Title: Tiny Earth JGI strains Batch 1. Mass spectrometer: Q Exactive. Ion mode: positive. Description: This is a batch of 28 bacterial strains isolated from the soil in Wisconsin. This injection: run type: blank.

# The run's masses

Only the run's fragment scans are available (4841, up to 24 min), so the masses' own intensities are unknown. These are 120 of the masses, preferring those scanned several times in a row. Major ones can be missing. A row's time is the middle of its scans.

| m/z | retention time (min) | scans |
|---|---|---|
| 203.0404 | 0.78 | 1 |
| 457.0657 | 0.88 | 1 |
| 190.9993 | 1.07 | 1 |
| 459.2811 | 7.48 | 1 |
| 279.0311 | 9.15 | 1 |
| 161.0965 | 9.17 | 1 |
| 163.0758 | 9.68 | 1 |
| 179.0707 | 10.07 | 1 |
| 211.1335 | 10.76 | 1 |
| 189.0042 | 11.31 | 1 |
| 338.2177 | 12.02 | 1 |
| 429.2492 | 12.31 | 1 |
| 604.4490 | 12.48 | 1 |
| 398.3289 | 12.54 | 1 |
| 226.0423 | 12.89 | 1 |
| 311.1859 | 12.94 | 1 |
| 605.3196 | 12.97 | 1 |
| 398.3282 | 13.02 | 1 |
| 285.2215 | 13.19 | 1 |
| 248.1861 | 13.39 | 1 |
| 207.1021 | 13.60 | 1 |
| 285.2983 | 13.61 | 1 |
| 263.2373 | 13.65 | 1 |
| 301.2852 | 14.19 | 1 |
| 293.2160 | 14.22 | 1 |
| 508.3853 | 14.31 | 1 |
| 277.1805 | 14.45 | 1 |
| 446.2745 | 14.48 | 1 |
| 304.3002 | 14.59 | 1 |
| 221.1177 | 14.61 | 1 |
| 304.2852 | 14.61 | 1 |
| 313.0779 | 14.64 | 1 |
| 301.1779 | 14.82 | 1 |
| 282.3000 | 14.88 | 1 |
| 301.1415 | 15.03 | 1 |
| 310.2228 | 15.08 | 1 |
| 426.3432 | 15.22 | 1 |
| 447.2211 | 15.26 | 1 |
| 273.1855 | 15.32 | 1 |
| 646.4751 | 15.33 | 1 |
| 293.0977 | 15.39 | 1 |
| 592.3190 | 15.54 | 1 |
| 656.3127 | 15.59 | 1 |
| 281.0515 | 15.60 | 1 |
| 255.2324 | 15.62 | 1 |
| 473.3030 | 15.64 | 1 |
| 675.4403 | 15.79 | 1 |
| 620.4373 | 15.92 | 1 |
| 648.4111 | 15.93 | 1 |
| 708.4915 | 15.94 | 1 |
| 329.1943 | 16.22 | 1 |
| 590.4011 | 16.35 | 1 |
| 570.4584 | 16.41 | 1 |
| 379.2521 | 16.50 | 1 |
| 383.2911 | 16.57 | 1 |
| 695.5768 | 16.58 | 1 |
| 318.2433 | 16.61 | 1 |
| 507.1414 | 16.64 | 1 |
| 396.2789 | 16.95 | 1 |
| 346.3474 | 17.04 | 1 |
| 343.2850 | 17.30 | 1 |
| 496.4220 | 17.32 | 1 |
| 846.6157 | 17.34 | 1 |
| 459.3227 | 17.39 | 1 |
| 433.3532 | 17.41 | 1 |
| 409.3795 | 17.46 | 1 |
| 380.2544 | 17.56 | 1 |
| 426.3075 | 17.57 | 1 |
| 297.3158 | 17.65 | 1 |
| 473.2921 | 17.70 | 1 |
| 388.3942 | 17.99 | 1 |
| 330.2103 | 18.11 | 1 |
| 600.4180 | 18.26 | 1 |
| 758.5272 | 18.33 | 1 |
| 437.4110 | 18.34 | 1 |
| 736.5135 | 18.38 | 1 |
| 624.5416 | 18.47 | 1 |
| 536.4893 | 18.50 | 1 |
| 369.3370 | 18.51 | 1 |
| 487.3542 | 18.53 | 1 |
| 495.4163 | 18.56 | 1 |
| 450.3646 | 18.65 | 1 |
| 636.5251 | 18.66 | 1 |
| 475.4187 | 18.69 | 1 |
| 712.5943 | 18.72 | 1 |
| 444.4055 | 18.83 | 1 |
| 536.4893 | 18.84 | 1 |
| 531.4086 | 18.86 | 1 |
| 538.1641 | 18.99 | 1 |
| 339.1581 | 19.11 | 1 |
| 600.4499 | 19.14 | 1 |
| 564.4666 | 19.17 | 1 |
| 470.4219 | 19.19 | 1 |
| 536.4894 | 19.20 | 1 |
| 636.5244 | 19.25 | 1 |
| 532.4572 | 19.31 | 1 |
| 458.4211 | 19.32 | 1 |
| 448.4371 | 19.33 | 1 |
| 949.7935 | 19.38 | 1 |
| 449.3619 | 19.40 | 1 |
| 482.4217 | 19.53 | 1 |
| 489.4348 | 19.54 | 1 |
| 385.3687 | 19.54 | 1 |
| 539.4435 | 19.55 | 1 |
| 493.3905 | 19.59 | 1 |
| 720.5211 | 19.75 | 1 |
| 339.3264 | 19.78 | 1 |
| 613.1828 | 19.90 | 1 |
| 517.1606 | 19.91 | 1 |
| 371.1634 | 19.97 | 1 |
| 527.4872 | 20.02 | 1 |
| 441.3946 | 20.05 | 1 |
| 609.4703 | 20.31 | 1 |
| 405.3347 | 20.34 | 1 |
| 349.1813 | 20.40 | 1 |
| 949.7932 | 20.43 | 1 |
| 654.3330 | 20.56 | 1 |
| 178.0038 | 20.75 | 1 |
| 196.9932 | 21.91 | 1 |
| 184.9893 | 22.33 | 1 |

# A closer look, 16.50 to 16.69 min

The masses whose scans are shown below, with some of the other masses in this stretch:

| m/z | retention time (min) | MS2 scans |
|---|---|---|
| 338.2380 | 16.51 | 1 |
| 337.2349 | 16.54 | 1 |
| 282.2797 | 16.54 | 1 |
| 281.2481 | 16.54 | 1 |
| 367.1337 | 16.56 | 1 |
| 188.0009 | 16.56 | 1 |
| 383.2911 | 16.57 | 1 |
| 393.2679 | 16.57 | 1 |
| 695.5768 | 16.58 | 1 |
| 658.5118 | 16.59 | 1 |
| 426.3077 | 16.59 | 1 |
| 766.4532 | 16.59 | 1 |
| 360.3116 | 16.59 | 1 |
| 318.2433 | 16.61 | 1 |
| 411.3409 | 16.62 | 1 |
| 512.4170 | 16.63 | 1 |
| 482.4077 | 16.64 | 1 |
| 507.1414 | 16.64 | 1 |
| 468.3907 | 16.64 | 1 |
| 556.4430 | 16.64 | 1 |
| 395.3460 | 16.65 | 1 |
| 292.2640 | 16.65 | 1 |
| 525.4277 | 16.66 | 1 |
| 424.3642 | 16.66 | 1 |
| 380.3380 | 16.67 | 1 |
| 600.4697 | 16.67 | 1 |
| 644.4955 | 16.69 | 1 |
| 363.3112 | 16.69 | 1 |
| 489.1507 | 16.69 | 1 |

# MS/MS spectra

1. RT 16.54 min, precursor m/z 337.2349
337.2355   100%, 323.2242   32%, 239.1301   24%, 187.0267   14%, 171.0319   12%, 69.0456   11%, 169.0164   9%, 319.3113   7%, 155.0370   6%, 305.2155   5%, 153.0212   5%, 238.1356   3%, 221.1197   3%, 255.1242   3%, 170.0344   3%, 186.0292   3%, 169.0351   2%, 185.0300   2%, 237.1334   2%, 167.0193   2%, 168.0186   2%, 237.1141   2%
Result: Composition C18H34NaO4+; not identified further. Another ion of the same compound would help confirm this.

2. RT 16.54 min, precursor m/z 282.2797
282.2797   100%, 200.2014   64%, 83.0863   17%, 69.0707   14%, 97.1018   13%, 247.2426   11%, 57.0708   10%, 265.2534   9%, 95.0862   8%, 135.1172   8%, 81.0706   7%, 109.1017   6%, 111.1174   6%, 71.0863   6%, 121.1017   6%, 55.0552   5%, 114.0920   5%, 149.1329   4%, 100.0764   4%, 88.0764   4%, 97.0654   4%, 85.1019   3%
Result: Ion C18H36NO+, likely [M+H]+ of C18H35NO; structure open. Estimated probability 0.84. Class: Fatty Acyls.
Peaks:
  282.2797: C18H36NO+ (precursor)
  265.2534: C18H33O+
  247.2426: C18H31+
  200.2014: C12H26NO+
  149.1329: C11H17+
  135.1172: C10H15+
  121.1017: C9H13+
  114.0920: C6H12NO+
  111.1174: C8H15+
  109.1017: C8H13+
  100.0764: C5H10NO+
  97.1018: C7H13+
  97.0654: C6H9O+
  95.0862: C7H11+
  88.0764: C4H10NO+
  85.1019: C6H13+
  83.0863: C6H11+
  81.0706: C6H9+
  71.0863: C5H11+
  69.0707: C5H9+
  57.0708: C4H9+
  55.0552: C4H7+

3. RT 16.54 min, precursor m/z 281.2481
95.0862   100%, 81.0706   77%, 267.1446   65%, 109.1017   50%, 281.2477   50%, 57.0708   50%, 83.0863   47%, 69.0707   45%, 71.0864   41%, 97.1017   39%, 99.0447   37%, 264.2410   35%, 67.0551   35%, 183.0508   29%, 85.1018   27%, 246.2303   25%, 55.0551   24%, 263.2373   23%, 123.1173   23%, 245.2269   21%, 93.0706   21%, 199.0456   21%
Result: Composition C18H33O2+; not identified further. Estimated probability 1.00.
Peaks:
  281.2477: C18H33O2+ (precursor)
  263.2373: C18H31O+
  245.2269: C18H29+
  123.1173: C9H15+
  109.1017: C8H13+
  99.0447: C5H7O2+
  97.1017: C7H13+
  95.0862: C7H11+
  93.0706: C7H9+
  85.1018: C6H13+
  83.0863: C6H11+
  81.0706: C6H9+
  71.0864: C5H11+
  69.0707: C5H9+
  67.0551: C5H7+
  57.0708: C4H9+
  55.0551: C4H7+

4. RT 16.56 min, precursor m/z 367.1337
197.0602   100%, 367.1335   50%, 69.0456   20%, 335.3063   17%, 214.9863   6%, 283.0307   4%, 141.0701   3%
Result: Small ions: 69.0456 C3H5N2+. Candidate ion formulas, none certain: C17H23N2O5S+, score 0.11. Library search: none.

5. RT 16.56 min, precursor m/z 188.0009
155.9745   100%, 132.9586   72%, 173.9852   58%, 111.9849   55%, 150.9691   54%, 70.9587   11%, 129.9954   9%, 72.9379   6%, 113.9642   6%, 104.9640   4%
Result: Likely inorganic or metal-containing ion. Estimated probability 0.80.

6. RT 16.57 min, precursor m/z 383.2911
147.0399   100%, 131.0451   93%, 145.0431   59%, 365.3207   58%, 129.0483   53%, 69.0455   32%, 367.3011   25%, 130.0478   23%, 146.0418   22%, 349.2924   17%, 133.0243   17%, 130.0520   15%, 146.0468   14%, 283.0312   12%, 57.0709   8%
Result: Ion formula probably C21H39N2O4+.

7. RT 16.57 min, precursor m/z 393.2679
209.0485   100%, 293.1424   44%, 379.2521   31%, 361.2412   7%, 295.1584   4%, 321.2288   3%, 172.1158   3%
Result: Candidate ion formulas, none certain: C20H41O5S+, score 0.40. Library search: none.

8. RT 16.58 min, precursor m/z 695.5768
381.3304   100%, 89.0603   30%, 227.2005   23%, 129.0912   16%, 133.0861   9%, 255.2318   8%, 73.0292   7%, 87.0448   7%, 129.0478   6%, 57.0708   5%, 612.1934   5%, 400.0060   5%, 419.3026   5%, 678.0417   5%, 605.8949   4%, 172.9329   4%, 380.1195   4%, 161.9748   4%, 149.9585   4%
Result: Small ions: 129.0912 C7H13O2+, 89.0603 C4H9O2+, 87.0448 C4H7O2+, 73.0292 C3H5O2+, 57.0708 C4H9+. Often a marker: 89.0603 (polyethylene glycol unit); isomers are possible. No formula scored well. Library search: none.

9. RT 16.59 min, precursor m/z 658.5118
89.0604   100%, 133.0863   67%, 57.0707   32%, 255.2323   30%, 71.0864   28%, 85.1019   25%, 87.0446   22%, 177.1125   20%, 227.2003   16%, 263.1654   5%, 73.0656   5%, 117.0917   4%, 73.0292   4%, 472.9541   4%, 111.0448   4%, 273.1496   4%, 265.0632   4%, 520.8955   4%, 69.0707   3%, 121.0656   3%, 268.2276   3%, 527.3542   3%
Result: [M+NH4]+ of C33H68O11; a weak lead is C13-Alcohol-10-ethoxylate, CCCCCCCCCCCCCOCCOCCOCCOCCOCCOCCOCCOCCOCCOCCO or something close to it. Estimated probability 0.52. Class: Organooxygen compounds.
Peaks:
  263.1654: C16H23O3+
  255.2323: C16H31O2+
  177.1125: C8H17O4+
  133.0863: C6H13O3+
  117.0917: C6H13O2+
  89.0604: C4H9O2+
  87.0446: C4H7O2+
  85.1019: C6H13+
  73.0656: C4H9O+
  73.0292: C3H5O2+
  71.0864: C5H11+
  57.0707: C4H9+
Candidates for C33H68O11 [M+NH4]+, with the chance of each:
  0.38 C13-Alcohol-10-ethoxylate, CCCCCCCCCCCCCOCCOCCOCCOCCOCCOCCOCCOCCOCCOCCO
  0.04 CC(C)CCCCCCCCCCOCCOCCOCCOCCOCCOCCOCCOCCOCCOCCO
  0.58 none of these

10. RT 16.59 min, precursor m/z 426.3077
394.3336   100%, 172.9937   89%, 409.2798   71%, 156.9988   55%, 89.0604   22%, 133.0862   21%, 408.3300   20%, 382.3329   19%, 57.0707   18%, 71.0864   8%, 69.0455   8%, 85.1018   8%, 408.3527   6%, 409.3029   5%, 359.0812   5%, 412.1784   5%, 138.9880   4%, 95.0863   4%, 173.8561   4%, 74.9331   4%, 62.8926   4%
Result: Small ions: 89.0604 C4H9O2+, 85.1018 C6H13+, 71.0864 C5H11+, 69.0455 C3H5N2+, 57.0707 C4H9+. Often a marker: 89.0604 (polyethylene glycol unit); isomers are possible. No formula scored well. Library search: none.

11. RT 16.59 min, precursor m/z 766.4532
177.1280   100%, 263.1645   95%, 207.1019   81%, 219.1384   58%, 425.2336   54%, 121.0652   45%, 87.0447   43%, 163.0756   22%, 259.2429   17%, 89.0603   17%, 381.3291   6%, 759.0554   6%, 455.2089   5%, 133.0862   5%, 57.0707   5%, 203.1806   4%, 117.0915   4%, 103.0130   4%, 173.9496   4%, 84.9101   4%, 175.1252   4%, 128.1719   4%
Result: Small ions: 133.0862 C6H13O3+, 121.0652 C8H9O+, 89.0603 C4H9O2+, 87.0447 C4H7O2+. Often a marker: 89.0603 (polyethylene glycol unit); isomers are possible. No formula scored well. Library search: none.

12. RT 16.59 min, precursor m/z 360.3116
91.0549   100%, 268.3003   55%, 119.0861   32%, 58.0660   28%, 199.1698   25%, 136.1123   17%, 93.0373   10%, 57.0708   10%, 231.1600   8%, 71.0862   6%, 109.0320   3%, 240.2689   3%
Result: Candidate ion formulas, none certain: C20H42NO4+, score 0.88. Assuming C20H42NO4+: assigned ions: 268.3003 C18H38N+, 231.1600 C12H23O4+, 199.1698 C12H23O2+, 119.0861 C9H11+, 91.0549 C7H7+, 71.0862 C5H11+, 57.0708 C4H9+. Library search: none.

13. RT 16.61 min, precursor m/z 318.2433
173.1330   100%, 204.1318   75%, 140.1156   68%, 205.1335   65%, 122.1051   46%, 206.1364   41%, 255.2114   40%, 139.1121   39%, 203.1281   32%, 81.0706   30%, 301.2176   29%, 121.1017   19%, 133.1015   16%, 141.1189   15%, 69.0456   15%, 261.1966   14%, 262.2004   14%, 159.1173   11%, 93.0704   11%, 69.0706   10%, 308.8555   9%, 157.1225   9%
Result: Composition C20H32NO2+; not identified further.

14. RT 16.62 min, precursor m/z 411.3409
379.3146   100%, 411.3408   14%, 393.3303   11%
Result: Losses from the precursor: H2O to 393.3303, CH4O to 379.3146. Candidate ion formulas, none certain: C24H47N2OS+, score 0.52. Top candidate: [M+H]+ of C24H46N2OS. Assuming C24H47N2OS+: fragment formulas: 393.3303 C24H45N2S+, 379.3146 C23H43N2S+. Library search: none.

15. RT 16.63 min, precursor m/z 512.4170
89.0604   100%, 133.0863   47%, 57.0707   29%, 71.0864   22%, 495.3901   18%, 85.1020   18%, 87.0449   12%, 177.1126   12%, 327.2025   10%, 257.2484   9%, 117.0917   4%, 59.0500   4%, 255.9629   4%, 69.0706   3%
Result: [M+NH4]+ of C26H54O8; a weak lead is Dodecylheptaglycol, CCCCCCCCCCCCOCCOCCOCCOCCOCCOCCOCCO or something close to it. Estimated probability 0.52. Class: Organooxygen compounds.
Peaks:
  495.3901: C26H55O8+
  327.2025: C14H31O8+
  257.2484: C16H33O2+
  177.1126: C8H17O4+
  133.0863: C6H13O3+
  117.0917: C6H13O2+
  89.0604: C4H9O2+
  87.0449: C4H7O2+
  85.1020: C6H13+
  71.0864: C5H11+
  59.0500: C3H7O+
  57.0707: C4H9+

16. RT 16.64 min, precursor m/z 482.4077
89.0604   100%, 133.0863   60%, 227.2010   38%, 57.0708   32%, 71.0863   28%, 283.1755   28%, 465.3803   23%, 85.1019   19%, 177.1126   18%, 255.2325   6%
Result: Ion C25H56NO7+, likely [M+NH4]+ of C25H52O7; structure open. Estimated probability 0.94. Class: Organooxygen compounds.
Peaks:
  465.3803: C25H53O7+
  283.1755: C12H27O7+
  255.2325: C16H31O2+
  227.2010: C14H27O2+
  85.1019: C6H13+
  71.0863: C5H11+
  57.0708: C4H9+

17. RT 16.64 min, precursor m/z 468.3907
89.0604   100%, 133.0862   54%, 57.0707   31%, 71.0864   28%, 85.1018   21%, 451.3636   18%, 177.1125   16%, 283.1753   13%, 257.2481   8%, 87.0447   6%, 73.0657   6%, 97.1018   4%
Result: [M+NH4]+ of C24H50O7; a weak lead is Hexaethylene glycol monododecyl ether, CCCCCCCCCCCCOCCOCCOCCOCCOCCOCCO or something close to it. Estimated probability 0.57. Class: Organooxygen compounds.
Peaks:
  451.3636: C24H51O7+
  283.1753: C12H27O7+
  257.2481: C16H33O2+
  97.1018: C7H13+
  87.0447: C4H7O2+
  85.1018: C6H13+
  73.0657: C4H9O+
  71.0864: C5H11+
  57.0707: C4H9+

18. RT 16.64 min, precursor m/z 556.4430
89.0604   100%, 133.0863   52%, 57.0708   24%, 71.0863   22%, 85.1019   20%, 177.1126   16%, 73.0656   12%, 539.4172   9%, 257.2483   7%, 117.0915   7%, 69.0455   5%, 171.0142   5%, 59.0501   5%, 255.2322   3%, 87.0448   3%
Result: [M+NH4]+ of C28H58O9; probably Octaethylene glycol monododecyl ether, CCCCCCCCCCCCOCCOCCOCCOCCOCCOCCOCCOCCO or a near isomer. Estimated probability 0.73. Class: Organooxygen compounds.
Peaks:
  539.4172: C28H59O9+
  257.2483: C16H33O2+
  177.1126: C8H17O4+
  133.0863: C6H13O3+
  117.0915: C6H13O2+
  89.0604: C4H9O2+
  85.1019: C6H13+
  73.0656: C4H9O+
  71.0863: C5H11+
  59.0501: C3H7O+
  57.0708: C4H9+

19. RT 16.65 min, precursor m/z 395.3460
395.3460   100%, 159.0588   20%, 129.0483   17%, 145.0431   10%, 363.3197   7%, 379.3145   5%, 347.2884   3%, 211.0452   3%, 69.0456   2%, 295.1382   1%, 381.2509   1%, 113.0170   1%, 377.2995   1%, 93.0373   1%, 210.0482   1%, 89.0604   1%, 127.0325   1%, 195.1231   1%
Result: Losses from the precursor: CH4O to 363.3197. Small ions: 69.0456 C3H5N2+. No formula scored well. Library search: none.

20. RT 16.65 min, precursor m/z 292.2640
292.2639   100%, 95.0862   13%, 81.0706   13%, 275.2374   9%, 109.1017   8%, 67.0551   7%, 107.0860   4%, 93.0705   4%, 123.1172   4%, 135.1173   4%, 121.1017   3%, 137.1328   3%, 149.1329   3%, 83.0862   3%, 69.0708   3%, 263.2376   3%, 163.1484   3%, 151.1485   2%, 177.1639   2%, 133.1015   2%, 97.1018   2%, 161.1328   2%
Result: Composition C19H34NO+; not identified further. Estimated probability 0.99.
Peaks:
  292.2639: C19H34NO+ (precursor)
  275.2374: C19H31O+
  263.2376: C18H31O+
  177.1639: C13H21+
  163.1484: C12H19+
  161.1328: C12H17+
  151.1485: C11H19+
  149.1329: C11H17+
  137.1328: C10H17+
  135.1173: C10H15+
  133.1015: C10H13+
  123.1172: C9H15+
  121.1017: C9H13+
  109.1017: C8H13+
  107.0860: C8H11+
  97.1018: C7H13+
  95.0862: C7H11+
  93.0705: C7H9+
  83.0862: C6H11+
  81.0706: C6H9+
  69.0708: C5H9+
  67.0551: C5H7+

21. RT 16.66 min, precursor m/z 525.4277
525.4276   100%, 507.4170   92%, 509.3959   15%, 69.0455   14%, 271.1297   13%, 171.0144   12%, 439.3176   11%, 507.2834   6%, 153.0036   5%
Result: Best formula C30H56N2O5 as [M+H]+; not identified further.
Peaks:
  525.4276: C30H57N2O5+ (precursor)
  509.3959: C29H53N2O5+
  507.4170: C30H55N2O4+
  439.3176: C24H43N2O5+
  271.1297: C12H19N2O5+
  69.0455: C3H5N2+

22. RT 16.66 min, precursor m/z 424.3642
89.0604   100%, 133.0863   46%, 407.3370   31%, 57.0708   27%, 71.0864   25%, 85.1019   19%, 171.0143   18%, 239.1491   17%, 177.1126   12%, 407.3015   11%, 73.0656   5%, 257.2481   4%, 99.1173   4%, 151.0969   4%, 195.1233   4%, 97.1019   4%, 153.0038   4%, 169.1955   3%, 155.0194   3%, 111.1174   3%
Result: [M+NH4]+ of C22H46O6; probably Laureth-5, CCCCCCCCCCCCOCCOCCOCCOCCOCCO or a near isomer. Estimated probability 0.79. Class: Organooxygen compounds.
Peaks:
  407.3370: C22H47O6+
  239.1491: C10H23O6+
  85.1019: C6H13+
  73.0656: C4H9O+
  71.0864: C5H11+
  57.0708: C4H9+

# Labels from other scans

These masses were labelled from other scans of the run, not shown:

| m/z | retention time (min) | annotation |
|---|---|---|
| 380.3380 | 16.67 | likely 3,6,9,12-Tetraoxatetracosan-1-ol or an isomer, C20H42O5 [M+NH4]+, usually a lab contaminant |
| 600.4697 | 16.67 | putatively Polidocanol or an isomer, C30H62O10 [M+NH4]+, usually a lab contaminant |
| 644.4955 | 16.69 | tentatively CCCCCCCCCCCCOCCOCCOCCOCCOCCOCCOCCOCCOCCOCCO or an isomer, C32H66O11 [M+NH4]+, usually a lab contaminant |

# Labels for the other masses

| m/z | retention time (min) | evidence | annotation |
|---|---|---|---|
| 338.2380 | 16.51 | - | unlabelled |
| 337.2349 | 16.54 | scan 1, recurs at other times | probably C18H34NaO4+ (perhaps background, or a peak's tail) |
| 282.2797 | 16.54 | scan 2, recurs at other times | probably C18H35NO [M+H]+ (perhaps background, or a peak's tail) |
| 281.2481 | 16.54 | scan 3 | C18H33O2+ |
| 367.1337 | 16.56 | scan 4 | unlabelled |
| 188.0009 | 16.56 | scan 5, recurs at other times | probably an inorganic or metal-containing ion (perhaps background, or a peak's tail) |
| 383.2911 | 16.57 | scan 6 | tentatively C21H39N2O4+ |
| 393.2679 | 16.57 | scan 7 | unlabelled |
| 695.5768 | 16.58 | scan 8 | unlabelled |
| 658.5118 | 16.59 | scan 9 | tentatively C13-Alcohol-10-ethoxylate or an isomer, C33H68O11 [M+NH4]+, usually a lab contaminant |
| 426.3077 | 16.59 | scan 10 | unlabelled |
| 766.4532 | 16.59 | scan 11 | unlabelled |
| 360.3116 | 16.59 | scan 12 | unlabelled |
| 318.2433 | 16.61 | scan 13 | probably C20H32NO2+ |
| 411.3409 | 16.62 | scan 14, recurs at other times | unlabelled (perhaps background, or a peak's tail) |
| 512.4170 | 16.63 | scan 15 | tentatively Dodecylheptaglycol or an isomer, C26H54O8 [M+NH4]+, usually a lab contaminant |
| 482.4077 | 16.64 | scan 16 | probably C25H52O7 [M+NH4]+ |
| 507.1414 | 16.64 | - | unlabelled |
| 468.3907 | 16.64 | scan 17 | tentatively Hexaethylene glycol monododecyl ether or an isomer, C24H50O7 [M+NH4]+, usually a lab contaminant |
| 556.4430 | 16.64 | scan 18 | likely Octaethylene glycol monododecyl ether or an isomer, C28H58O9 [M+NH4]+, usually a lab contaminant |
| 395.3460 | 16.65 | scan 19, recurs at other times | unlabelled (perhaps background, or a peak's tail) |
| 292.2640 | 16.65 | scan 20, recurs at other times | C19H34NO+ (perhaps background, or a peak's tail) |
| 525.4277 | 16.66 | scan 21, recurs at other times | probably C30H56N2O5 [M+H]+ (perhaps background, or a peak's tail) |
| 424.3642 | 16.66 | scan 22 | likely Laureth-5 or an isomer, C22H46O6 [M+NH4]+, usually a lab contaminant |
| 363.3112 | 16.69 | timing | probably [M+H]+ of the molecule that gives 380.3380 (likely 3,6,9,12-Tetraoxatetracosan-1-ol or an isomer), usually a lab contaminant |
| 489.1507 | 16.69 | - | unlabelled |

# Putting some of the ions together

- At 16.67 min, 2 masses probably come from one molecule, likely 3,6,9,12-Tetraoxatetracosan-1-ol or an isomer (C20H42O5), usually a lab contaminant: 380.3380 [M+NH4]+ and 363.3112 [M+H]+.